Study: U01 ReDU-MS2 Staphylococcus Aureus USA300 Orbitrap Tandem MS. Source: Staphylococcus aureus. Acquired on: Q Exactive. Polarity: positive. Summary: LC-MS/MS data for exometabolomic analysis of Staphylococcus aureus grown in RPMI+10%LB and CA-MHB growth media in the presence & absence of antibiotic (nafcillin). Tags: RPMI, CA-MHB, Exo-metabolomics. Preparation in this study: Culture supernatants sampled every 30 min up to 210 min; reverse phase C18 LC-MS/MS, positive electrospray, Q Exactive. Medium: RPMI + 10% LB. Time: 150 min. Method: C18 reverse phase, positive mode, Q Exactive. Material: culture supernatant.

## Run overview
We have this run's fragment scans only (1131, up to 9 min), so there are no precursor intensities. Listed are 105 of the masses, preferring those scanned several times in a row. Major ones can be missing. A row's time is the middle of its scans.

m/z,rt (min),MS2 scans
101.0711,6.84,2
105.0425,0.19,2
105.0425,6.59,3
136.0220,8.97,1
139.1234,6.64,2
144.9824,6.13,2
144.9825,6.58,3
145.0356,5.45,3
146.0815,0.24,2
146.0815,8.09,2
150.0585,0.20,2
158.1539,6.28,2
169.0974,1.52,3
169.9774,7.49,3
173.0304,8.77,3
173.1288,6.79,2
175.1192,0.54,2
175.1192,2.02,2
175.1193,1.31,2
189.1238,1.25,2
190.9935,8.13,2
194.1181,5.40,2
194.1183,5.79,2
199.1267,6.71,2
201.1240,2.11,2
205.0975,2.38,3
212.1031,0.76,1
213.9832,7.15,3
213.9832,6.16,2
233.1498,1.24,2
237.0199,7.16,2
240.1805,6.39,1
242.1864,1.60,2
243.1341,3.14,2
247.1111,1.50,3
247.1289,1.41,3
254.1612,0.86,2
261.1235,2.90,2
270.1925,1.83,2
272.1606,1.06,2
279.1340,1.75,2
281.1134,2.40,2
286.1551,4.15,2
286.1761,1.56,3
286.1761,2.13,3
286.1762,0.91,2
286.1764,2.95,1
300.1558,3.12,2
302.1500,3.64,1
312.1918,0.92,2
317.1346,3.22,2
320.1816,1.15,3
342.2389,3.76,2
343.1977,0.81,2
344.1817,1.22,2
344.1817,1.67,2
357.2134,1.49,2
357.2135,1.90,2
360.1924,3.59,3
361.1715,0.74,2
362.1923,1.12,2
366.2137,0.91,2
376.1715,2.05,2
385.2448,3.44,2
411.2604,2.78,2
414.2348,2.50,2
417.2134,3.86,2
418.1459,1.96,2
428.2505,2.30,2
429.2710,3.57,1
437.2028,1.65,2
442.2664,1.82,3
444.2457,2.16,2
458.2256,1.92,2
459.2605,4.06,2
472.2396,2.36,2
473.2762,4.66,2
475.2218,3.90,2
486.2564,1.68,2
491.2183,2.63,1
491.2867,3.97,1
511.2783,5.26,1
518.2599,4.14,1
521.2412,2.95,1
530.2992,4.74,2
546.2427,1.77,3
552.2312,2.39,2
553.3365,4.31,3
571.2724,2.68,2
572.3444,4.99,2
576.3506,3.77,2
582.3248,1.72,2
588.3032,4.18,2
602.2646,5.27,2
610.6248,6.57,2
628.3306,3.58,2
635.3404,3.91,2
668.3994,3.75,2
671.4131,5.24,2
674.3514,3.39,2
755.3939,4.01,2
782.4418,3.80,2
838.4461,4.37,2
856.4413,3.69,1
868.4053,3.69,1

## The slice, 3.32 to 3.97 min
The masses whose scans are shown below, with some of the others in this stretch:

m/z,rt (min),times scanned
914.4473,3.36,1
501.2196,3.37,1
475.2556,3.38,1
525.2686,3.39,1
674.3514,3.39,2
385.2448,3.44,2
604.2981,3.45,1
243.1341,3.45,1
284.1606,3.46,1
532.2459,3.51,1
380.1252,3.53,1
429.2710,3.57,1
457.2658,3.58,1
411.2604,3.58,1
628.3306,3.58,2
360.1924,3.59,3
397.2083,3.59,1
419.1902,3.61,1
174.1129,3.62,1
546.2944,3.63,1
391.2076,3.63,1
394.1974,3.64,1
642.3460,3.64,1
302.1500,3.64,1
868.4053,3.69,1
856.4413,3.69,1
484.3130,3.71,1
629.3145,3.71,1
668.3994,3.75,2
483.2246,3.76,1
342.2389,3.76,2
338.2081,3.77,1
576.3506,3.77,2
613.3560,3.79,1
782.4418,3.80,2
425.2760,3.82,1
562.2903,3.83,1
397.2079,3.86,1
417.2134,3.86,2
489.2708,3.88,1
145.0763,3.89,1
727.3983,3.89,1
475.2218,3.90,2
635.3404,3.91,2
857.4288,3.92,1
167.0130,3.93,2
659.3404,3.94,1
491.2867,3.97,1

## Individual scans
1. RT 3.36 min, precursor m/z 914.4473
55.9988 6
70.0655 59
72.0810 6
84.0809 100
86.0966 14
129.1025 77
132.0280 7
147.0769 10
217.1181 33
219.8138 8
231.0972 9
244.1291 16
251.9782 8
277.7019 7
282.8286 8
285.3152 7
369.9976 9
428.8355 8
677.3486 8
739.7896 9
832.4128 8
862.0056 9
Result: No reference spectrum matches. No formula scored well. Small ions: 147.0769 C5H11N2O3+, 129.1025 C6H13N2O+, 86.0966 C5H12N+, 84.0809 C5H10N+, 72.0810 C4H10N+, 70.0655 C4H8N+. Often a marker: 84.0809 (lysine or pipecolate immonium), 70.0655 (proline immonium); isomers are possible.

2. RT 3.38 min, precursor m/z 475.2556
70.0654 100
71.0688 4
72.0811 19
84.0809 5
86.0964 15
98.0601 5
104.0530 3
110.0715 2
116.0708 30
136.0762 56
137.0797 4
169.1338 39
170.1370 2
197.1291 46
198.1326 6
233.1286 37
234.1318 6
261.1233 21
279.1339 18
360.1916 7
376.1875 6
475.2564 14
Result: Ion C24H35N4O6+, likely [M+H]+ of C24H34N4O6; structure open. Likely class: Polypeptides.
Peak formulas, by exact mass:
  70.0654 = C4H8N+
  72.0811 = C4H10N+
  84.0809 = C5H10N+
  86.0964 = C5H12N+
  98.0601 = C5H8NO+
  116.0708 = C5H10NO2+
  136.0762 = C8H10NO+
  169.1338 = C9H17N2O+
  197.1291 = C10H17N2O2+
  233.1286 = C13H17N2O2+
  261.1233 = C14H17N2O3+
  279.1339 = C14H19N2O4+
  360.1916 = C19H26N3O4+
  376.1875 = C19H26N3O5+
  475.2564 = precursor
Structure candidates for C24H34N4O6 [M+H]+, most likely first:
  CC(C)C(N)C(=O)N1CCCC1C(=O)NC(Cc1ccc(O)cc1)C(=O)N1CCCC1C(=O)O (in silico) 0.22
  not listed 0.78

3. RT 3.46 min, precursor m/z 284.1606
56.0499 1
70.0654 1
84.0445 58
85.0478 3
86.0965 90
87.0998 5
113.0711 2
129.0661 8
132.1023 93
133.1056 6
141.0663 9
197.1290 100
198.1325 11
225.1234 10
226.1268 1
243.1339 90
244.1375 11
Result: Ion formula C13H22N3O4+; adduct and structure open. Another ion of the same compound would help confirm this.
Peak formulas, by exact mass:
  84.0445 = C4H6NO+
  86.0965 = C5H12N+
  129.0661 = C5H9N2O2+
  132.1023 = C6H14NO2+
  141.0663 = C6H9N2O2+
  197.1290 = C10H17N2O2+
  225.1234 = C11H17N2O3+
  243.1339 = C11H19N2O4+

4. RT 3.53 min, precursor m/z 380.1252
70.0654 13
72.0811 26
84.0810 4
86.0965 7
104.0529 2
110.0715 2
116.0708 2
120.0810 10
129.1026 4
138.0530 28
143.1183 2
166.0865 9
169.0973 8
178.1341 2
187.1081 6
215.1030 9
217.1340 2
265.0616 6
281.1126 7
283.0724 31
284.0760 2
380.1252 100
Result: Ion formula C15H23N3NaO5S+; adduct and structure open. Another ion of the same compound would help confirm this.
Peak formulas, by exact mass:
  70.0654 = C4H8N+
  72.0811 = C4H10N+
  84.0810 = C5H10N+
  86.0965 = C5H12N+
  104.0529 = C4H10NS+
  110.0715 = C5H8N3+
  116.0708 = C5H10NO2+
  120.0810 = C8H10N+
  129.1026 = C6H13N2O+
  138.0530 = C5H9NNaO2+
  143.1183 = C7H15N2O+
  166.0865 = C9H12NO2+
  169.0973 = C8H13N2O2+
  178.1341 = C10H16N3+
  187.1081 = C8H15N2O3+
  215.1030 = C9H15N2O4+
  217.1340 = C13H17N2O+
  265.0616 = C10H14N2NaO3S+
  281.1126 = C13H17N2O5+
  283.0724 = C10H16N2NaO4S+
  380.1252 = precursor

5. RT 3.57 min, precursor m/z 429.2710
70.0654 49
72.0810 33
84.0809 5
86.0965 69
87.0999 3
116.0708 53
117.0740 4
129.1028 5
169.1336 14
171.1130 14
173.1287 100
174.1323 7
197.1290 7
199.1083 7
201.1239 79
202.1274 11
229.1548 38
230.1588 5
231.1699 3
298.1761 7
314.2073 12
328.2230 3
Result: Ion C20H37N4O6+, likely [M+H]+ of C20H36N4O6; structure open.
Peak formulas, by exact mass:
  70.0654 = C4H8N+
  72.0810 = C4H10N+
  84.0809 = C5H10N+
  86.0965 = C5H12N+
  116.0708 = C5H10NO2+
  129.1028 = C6H13N2O+
  169.1336 = C9H17N2O+
  171.1130 = C8H15N2O2+
  173.1287 = C8H17N2O2+
  197.1290 = C10H17N2O2+
  199.1083 = C9H15N2O3+
  201.1239 = C9H17N2O3+
  229.1548 = C11H21N2O3+
  298.1761 = C14H24N3O4+
  314.2073 = C15H28N3O4+

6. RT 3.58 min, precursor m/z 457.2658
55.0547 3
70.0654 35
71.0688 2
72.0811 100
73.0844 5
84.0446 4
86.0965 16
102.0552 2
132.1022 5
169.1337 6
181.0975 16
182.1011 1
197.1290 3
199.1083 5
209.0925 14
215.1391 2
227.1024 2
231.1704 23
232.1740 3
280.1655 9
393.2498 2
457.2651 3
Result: Ion C21H37N4O7+, likely [M+H]+ of C21H36N4O7; structure open. Likely class: Polypeptides.
Peak formulas, by exact mass:
  70.0654 = C4H8N+
  72.0811 = C4H10N+
  86.0965 = C5H12N+
  132.1022 = C6H14NO2+
  169.1337 = C9H17N2O+
  181.0975 = C9H13N2O2+
  199.1083 = C9H15N2O3+
  209.0925 = C10H13N2O3+
  231.1704 = C11H23N2O3+
  280.1655 = C14H22N3O3+
  457.2651 = precursor
Structure candidates for C21H36N4O7 [M+H]+, most likely first:
  CC(C)CC(NC(=O)C(NC(=O)C1CCCN1C(=O)C(N)CCC(=O)O)C(C)C)C(=O)O (in silico) 0.13
  CCC(C)C(NC(=O)C(NC(=O)C1CCCN1C(=O)C(N)CCC(=O)O)C(C)C)C(=O)O (in silico) 0.06
  not listed 0.81

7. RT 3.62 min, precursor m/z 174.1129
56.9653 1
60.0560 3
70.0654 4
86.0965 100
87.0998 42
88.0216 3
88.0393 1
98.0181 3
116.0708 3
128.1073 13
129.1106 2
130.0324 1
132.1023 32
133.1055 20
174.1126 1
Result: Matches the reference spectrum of N-acetyl-l-leucine. Formula C8H15NO3, ion [M+H]+, structure CC(=O)NC(CC(C)C)C(=O)O. Stereochemistry is not determined. Compound class: Organic acids and derivatives > Carboxylic acids and derivatives.
Peak formulas, by exact mass:
  86.0965 = C5H12N+
  128.1073 = C7H14NO+
  132.1023 = C6H14NO2+
  174.1126 = precursor

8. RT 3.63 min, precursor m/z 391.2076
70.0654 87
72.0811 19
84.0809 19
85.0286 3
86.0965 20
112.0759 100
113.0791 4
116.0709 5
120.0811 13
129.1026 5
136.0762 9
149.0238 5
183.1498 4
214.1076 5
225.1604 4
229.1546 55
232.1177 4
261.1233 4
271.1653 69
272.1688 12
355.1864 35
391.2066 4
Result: Ion C17H31N2O8+, likely [M+H]+ of C17H30N2O8; structure open. Likely class: Carboxylic acids and derivatives.
Peak formulas, by exact mass:
  70.0654 = C4H8N+
  72.0811 = C4H10N+
  84.0809 = C5H10N+
  86.0965 = C5H12N+
  112.0759 = C6H10NO+
  116.0709 = C5H10NO2+
  120.0811 = C8H10N+
  129.1026 = C6H13N2O+
  136.0762 = C8H10NO+
  149.0238 = C8H5O3+
  183.1498 = C10H19N2O+
  214.1076 = C10H16NO4+
  229.1546 = C11H21N2O3+
  232.1177 = C10H18NO5+
  261.1233 = C14H17N2O3+
  271.1653 = C13H23N2O4+
  355.1864 = C17H27N2O6+
  391.2066 = precursor

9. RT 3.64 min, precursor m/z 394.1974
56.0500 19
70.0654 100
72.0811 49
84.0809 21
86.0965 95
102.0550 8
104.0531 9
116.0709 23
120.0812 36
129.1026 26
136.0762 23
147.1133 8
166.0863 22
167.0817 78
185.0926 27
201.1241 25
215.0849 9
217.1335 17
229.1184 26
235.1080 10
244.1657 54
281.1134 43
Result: Ion C19H28N3O6+, likely [M+H]+ of C19H27N3O6; structure open.
Peak formulas, by exact mass:
  56.0500 = C3H6N+
  70.0654 = C4H8N+
  72.0811 = C4H10N+
  84.0809 = C5H10N+
  86.0965 = C5H12N+
  102.0550 = C4H8NO2+
  116.0709 = C5H10NO2+
  120.0812 = C8H10N+
  129.1026 = C6H13N2O+
  136.0762 = C8H10NO+
  147.1133 = C6H15N2O2+
  166.0863 = C9H12NO2+
  167.0817 = C8H11N2O2+
  185.0926 = C8H13N2O3+
  201.1241 = C9H17N2O3+
  215.0849 = C17H11+
  217.1335 = C13H17N2O+
  229.1184 = C10H17N2O4+
  235.1080 = C12H15N2O3+
  244.1657 = C11H22N3O3+
  281.1134 = C13H17N2O5+

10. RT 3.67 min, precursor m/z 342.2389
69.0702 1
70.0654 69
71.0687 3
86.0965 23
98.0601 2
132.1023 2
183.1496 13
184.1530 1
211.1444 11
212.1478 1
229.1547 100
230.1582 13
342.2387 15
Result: [M+H]+ of diprotin A (C17H31N3O4); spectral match. C(C)(CC)C(N)C(=O)N1CCCC1C(=O)NC(C(=O)O)C(C)CC Regioisomers cannot be ruled out by MS2. Compound class: Organic acids and derivatives / Carboxylic acids and derivatives.
Peak formulas, by exact mass:
  70.0654 = C4H8N+
  86.0965 = C5H12N+
  98.0601 = C5H8NO+
  132.1023 = C6H14NO2+
  183.1496 = C10H19N2O+
  211.1444 = C11H19N2O2+
  229.1547 = C11H21N2O3+
  342.2387 = precursor

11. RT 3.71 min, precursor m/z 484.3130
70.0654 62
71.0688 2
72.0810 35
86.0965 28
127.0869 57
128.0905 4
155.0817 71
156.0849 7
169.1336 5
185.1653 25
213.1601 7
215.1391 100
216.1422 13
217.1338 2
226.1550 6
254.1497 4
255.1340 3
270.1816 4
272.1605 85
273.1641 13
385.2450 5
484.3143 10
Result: Ion C23H42N5O6+, likely [M+H]+ of C23H41N5O6; structure open. Likely class: Polypeptides.
Peak formulas, by exact mass:
  70.0654 = C4H8N+
  72.0810 = C4H10N+
  86.0965 = C5H12N+
  127.0869 = C6H11N2O+
  155.0817 = C7H11N2O2+
  169.1336 = C9H17N2O+
  185.1653 = C10H21N2O+
  213.1601 = C11H21N2O2+
  215.1391 = C10H19N2O3+
  226.1550 = C11H20N3O2+
  254.1497 = C12H20N3O3+
  270.1816 = C13H24N3O3+
  272.1605 = C12H22N3O4+
  385.2450 = C18H33N4O5+
  484.3143 = precursor
Structure candidates for C23H41N5O6 [M+H]+, most likely first:
  CC(C)CC(NC(=O)C(N)C(C)C)C(=O)NCC(=O)N1CCCC1C(=O)NC(C(=O)O)C(C)C 0.47
  CCC(C)C(NC(=O)C(N)C(C)C)C(=O)NCC(=O)N1CCCC1C(=O)NC(C(=O)O)C(C)C (in silico) 0.04
  CCC(C)C(N)C(=O)NC(C(=O)NCC(=O)N1CCCC1C(=O)NC(C(=O)O)C(C)C)C(C)C (in silico) 0.04
  not listed 0.45

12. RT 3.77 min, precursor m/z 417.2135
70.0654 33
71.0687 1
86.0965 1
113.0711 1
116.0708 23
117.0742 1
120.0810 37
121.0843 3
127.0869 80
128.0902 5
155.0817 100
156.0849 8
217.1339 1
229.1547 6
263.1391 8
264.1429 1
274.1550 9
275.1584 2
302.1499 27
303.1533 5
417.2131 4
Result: Ion C21H29N4O5+, likely [M+H]+ of C21H28N4O5; structure open. Likely class: Polypeptides.
Peak formulas, by exact mass:
  70.0654 = C4H8N+
  116.0708 = C5H10NO2+
  120.0810 = C8H10N+
  127.0869 = C6H11N2O+
  155.0817 = C7H11N2O2+
  229.1547 = C11H21N2O3+
  263.1391 = C14H19N2O3+
  274.1550 = C15H20N3O2+
  302.1499 = C16H20N3O3+
  417.2131 = precursor
Structure candidates for C21H28N4O5 [M+H]+, most likely first:
  NCC(=O)N1CCCC1C(=O)NC(Cc1ccccc1)C(=O)N1CCCC1C(=O)O (in silico) 0.21
  not listed 0.79

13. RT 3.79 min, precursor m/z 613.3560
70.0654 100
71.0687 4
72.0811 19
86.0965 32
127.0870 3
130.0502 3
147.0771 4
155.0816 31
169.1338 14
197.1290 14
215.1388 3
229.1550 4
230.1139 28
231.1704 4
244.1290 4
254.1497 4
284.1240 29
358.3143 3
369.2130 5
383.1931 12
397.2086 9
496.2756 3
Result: Ion C28H49N6O9+, likely [M+H]+ of C28H48N6O9; structure open.
Peak formulas, by exact mass:
  70.0654 = C4H8N+
  72.0811 = C4H10N+
  86.0965 = C5H12N+
  155.0816 = C7H11N2O2+
  169.1338 = C9H17N2O+
  197.1290 = C10H17N2O2+
  229.1550 = C11H21N2O3+
  230.1139 = C9H16N3O4+
  284.1240 = C12H18N3O5+
  383.1931 = C17H27N4O6+
  397.2086 = C18H29N4O6+

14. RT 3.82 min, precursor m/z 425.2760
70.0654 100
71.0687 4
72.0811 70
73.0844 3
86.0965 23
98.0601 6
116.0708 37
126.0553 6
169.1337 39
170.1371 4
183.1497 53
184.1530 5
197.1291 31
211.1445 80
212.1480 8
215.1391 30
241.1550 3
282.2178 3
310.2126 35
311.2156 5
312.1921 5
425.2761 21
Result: Ion C21H37N4O5+, likely [M+H]+ of C21H36N4O5; structure open.
Peak formulas, by exact mass:
  70.0654 = C4H8N+
  72.0811 = C4H10N+
  86.0965 = C5H12N+
  98.0601 = C5H8NO+
  116.0708 = C5H10NO2+
  126.0553 = C6H8NO2+
  169.1337 = C9H17N2O+
  183.1497 = C10H19N2O+
  197.1291 = C10H17N2O2+
  211.1445 = C11H19N2O2+
  215.1391 = C10H19N2O3+
  310.2126 = C16H28N3O3+
  312.1921 = C15H26N3O4+
  425.2761 = precursor
Structure candidates for C21H36N4O5 [M+H]+, most likely first:
  CC(C)CC(N)C(=O)N1CCCC1C(=O)NC(C(=O)N1CCCC1C(=O)O)C(C)C (in silico) 0.11
  CCC(C)C(N)C(=O)N1CCCC1C(=O)NC(C(=O)N1CCCC1C(=O)O)C(C)C (in silico) 0.03
  not listed 0.86

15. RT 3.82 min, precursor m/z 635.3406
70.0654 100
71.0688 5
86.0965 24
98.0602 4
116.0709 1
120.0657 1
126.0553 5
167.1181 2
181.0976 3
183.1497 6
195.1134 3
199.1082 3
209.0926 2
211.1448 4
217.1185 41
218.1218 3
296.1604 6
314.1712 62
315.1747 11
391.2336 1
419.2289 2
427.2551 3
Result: Ion C30H47N6O9+, likely [M+H]+ of C30H46N6O9; structure open.
Peak formulas, by exact mass:
  70.0654 = C4H8N+
  86.0965 = C5H12N+
  126.0553 = C6H8NO2+
  183.1497 = C10H19N2O+
  217.1185 = C9H17N2O4+
  296.1604 = C14H22N3O4+
  314.1712 = C14H24N3O5+
Structure candidates for C30H46N6O9 [M+H]+, most likely first:
  CC(C)CC(NC(=O)C1CCCN1C(=O)C1CCC(=O)N1)C(=O)N1CCCC1C(=O)N1CCCC1C(=O)NC(C(=O)O)C(C)O (in silico) 0.12
  not listed 0.88

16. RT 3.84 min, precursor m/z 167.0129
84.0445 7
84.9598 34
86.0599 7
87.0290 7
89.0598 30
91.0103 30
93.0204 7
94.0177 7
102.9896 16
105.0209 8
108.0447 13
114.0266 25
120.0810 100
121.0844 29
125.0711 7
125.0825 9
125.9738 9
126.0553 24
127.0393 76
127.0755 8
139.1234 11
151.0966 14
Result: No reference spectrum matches. No formula scored well.

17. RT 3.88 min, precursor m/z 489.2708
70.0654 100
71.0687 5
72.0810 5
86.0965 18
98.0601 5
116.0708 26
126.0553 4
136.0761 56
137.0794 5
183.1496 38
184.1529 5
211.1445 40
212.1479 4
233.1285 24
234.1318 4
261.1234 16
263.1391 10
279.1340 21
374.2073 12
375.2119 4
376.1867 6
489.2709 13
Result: [M+H]+ of C25H36N4O6; a weak lead is CC(C)CC(N)C(=O)N1CCCC1C(=O)NC(Cc1ccc(O)cc1)C(=O)N1CCCC1C(=O)O or something close to it. Likely class: Polypeptides.
Peak formulas, by exact mass:
  70.0654 = C4H8N+
  72.0810 = C4H10N+
  86.0965 = C5H12N+
  98.0601 = C5H8NO+
  116.0708 = C5H10NO2+
  126.0553 = C6H8NO2+
  136.0761 = C8H10NO+
  183.1496 = C10H19N2O+
  211.1445 = C11H19N2O2+
  233.1285 = C13H17N2O2+
  261.1234 = C14H17N2O3+
  263.1391 = C14H19N2O3+
  279.1340 = C14H19N2O4+
  374.2073 = C20H28N3O4+
  376.1867 = C19H26N3O5+
  489.2709 = precursor

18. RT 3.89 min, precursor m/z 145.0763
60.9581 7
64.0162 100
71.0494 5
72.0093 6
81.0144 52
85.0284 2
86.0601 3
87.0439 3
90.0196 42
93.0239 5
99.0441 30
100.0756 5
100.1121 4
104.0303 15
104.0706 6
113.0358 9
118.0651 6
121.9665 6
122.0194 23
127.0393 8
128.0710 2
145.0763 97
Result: Best ion formula, uncertain: C9H9N2+. This spectrum alone may not be enough to confirm it. Some main peaks are unassigned, so the spectrum may be mixed.

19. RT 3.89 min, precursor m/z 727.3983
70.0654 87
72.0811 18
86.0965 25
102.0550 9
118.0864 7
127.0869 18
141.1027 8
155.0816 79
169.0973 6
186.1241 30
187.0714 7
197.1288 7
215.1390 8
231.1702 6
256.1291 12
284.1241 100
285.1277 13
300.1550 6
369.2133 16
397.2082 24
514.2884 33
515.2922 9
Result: Best ion formula, uncertain: C32H55N8O11+.
Peak formulas, by exact mass:
  70.0654 = C4H8N+
  72.0811 = C4H10N+
  86.0965 = C5H12N+
  102.0550 = C4H8NO2+
  118.0864 = C5H12NO2+
  127.0869 = C6H11N2O+
  141.1027 = C7H13N2O+
  155.0816 = C7H11N2O2+
  169.0973 = C8H13N2O2+
  186.1241 = C8H16N3O2+
  187.0714 = C7H11N2O4+
  197.1288 = C10H17N2O2+
  215.1390 = C10H19N2O3+
  231.1702 = C11H23N2O3+
  256.1291 = C11H18N3O4+
  284.1241 = C12H18N3O5+
  300.1550 = C13H22N3O5+
  514.2884 = C23H40N5O8+

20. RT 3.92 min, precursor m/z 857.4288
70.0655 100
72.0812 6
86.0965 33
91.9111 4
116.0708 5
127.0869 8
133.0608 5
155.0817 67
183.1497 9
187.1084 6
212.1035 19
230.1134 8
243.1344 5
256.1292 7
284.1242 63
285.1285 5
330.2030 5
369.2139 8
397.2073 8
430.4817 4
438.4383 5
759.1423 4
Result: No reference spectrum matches. No formula scored well. Small ions: 155.0817 C7H11N2O2+, 127.0869 C6H11N2O+, 86.0965 C5H12N+, 72.0812 C4H10N+, 70.0655 C4H8N+. Often a marker: 86.0965 (leucine or isoleucine immonium), 70.0655 (proline immonium); isomers are possible.

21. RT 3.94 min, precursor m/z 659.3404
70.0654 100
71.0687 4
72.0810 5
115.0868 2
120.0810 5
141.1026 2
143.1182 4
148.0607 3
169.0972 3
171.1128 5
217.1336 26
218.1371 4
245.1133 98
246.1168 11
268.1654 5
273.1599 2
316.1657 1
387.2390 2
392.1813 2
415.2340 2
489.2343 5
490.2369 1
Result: [M+H]+ of C32H46N6O9; probably CC(NC(=O)C(N)C(C)C)C(=O)N1CCCC1C(=O)NC(Cc1ccccc1)C(=O)N1CCCC1C(=O)NC(CCC(=O)O)C(=O)O or a near isomer. Likely class: Carboxylic acids and derivatives.
Peak formulas, by exact mass:
  70.0654 = C4H8N+
  72.0810 = C4H10N+
  120.0810 = C8H10N+
  171.1128 = C8H15N2O2+
  217.1336 = C13H17N2O+
  245.1133 = C10H17N2O5+
  268.1654 = C13H22N3O3+
  489.2343 = C24H33N4O7+

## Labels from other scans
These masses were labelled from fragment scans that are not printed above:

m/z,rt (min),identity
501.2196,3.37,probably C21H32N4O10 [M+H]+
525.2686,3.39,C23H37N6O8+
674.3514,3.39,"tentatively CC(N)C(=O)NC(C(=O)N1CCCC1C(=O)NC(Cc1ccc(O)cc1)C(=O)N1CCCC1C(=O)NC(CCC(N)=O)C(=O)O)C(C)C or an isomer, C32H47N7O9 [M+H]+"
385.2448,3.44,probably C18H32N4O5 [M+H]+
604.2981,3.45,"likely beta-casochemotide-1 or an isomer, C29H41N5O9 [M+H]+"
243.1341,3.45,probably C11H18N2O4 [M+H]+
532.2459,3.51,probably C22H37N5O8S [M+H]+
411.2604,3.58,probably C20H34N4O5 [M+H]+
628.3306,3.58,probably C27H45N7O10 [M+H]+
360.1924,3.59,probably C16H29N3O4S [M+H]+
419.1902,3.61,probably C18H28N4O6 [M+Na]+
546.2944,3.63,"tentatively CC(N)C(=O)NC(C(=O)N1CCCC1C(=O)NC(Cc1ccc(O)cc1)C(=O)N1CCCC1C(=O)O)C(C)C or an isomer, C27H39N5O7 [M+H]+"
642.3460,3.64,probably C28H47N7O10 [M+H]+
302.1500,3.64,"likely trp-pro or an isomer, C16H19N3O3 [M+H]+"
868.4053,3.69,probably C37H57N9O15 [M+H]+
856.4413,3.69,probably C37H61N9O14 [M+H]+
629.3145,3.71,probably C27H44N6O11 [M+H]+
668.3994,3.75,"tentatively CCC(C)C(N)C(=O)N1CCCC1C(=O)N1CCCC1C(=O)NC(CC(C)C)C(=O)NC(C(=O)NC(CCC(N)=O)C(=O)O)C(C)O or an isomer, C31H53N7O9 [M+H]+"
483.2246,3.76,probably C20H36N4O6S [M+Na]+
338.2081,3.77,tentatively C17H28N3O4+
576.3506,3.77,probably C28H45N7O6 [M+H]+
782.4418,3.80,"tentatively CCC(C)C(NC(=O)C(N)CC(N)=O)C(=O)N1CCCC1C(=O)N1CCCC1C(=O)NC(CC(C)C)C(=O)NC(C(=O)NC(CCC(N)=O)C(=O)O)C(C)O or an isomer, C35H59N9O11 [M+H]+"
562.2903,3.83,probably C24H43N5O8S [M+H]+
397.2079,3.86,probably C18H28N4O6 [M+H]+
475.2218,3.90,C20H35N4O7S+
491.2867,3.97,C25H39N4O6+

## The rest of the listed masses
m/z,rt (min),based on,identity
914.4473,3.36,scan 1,unlabelled
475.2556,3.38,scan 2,probably C24H34N4O6 [M+H]+
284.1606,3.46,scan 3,probably C13H22N3O4+
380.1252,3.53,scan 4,probably C15H23N3NaO5S+
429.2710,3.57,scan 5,probably C20H36N4O6 [M+H]+
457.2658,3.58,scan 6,probably C21H36N4O7 [M+H]+
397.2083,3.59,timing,probably [M+H]+ of the molecule that gives 419.1902 (C18H28N4O6)
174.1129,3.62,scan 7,"putatively N-acetyl-l-leucine or an isomer, C8H15NO3 [M+H]+"
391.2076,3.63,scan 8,probably C17H30N2O8 [M+H]+
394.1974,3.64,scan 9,probably C19H27N3O6 [M+H]+
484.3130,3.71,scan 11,probably C23H41N5O6 [M+H]+
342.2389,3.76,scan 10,"putatively diprotin A or an isomer, C17H31N3O4 [M+H]+"
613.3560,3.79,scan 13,probably C28H48N6O9 [M+H]+
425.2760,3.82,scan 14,probably C21H36N4O5 [M+H]+
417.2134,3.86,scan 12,probably C21H28N4O5 [M+H]+
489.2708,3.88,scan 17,"tentatively CC(C)CC(N)C(=O)N1CCCC1C(=O)NC(Cc1ccc(O)cc1)C(=O)N1CCCC1C(=O)O or an isomer, C25H36N4O6 [M+H]+"
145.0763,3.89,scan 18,tentatively C9H9N2+ (the spectrum may be mixed)
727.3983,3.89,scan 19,tentatively C32H55N8O11+
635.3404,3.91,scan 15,probably C30H46N6O9 [M+H]+
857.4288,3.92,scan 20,unlabelled
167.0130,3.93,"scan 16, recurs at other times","unlabelled (perhaps background, or a peak's tail)"
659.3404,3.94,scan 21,"likely CC(NC(=O)C(N)C(C)C)C(=O)N1CCCC1C(=O)NC(Cc1ccccc1)C(=O)N1CCCC1C(=O)NC(CCC(=O)O)C(=O)O or an isomer, C32H46N6O9 [M+H]+"

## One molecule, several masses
- At 3.61 min, 2 masses probably come from one molecule, C18H28N4O6: 419.1902 [M+Na]+ and 397.2083 [M+H]+.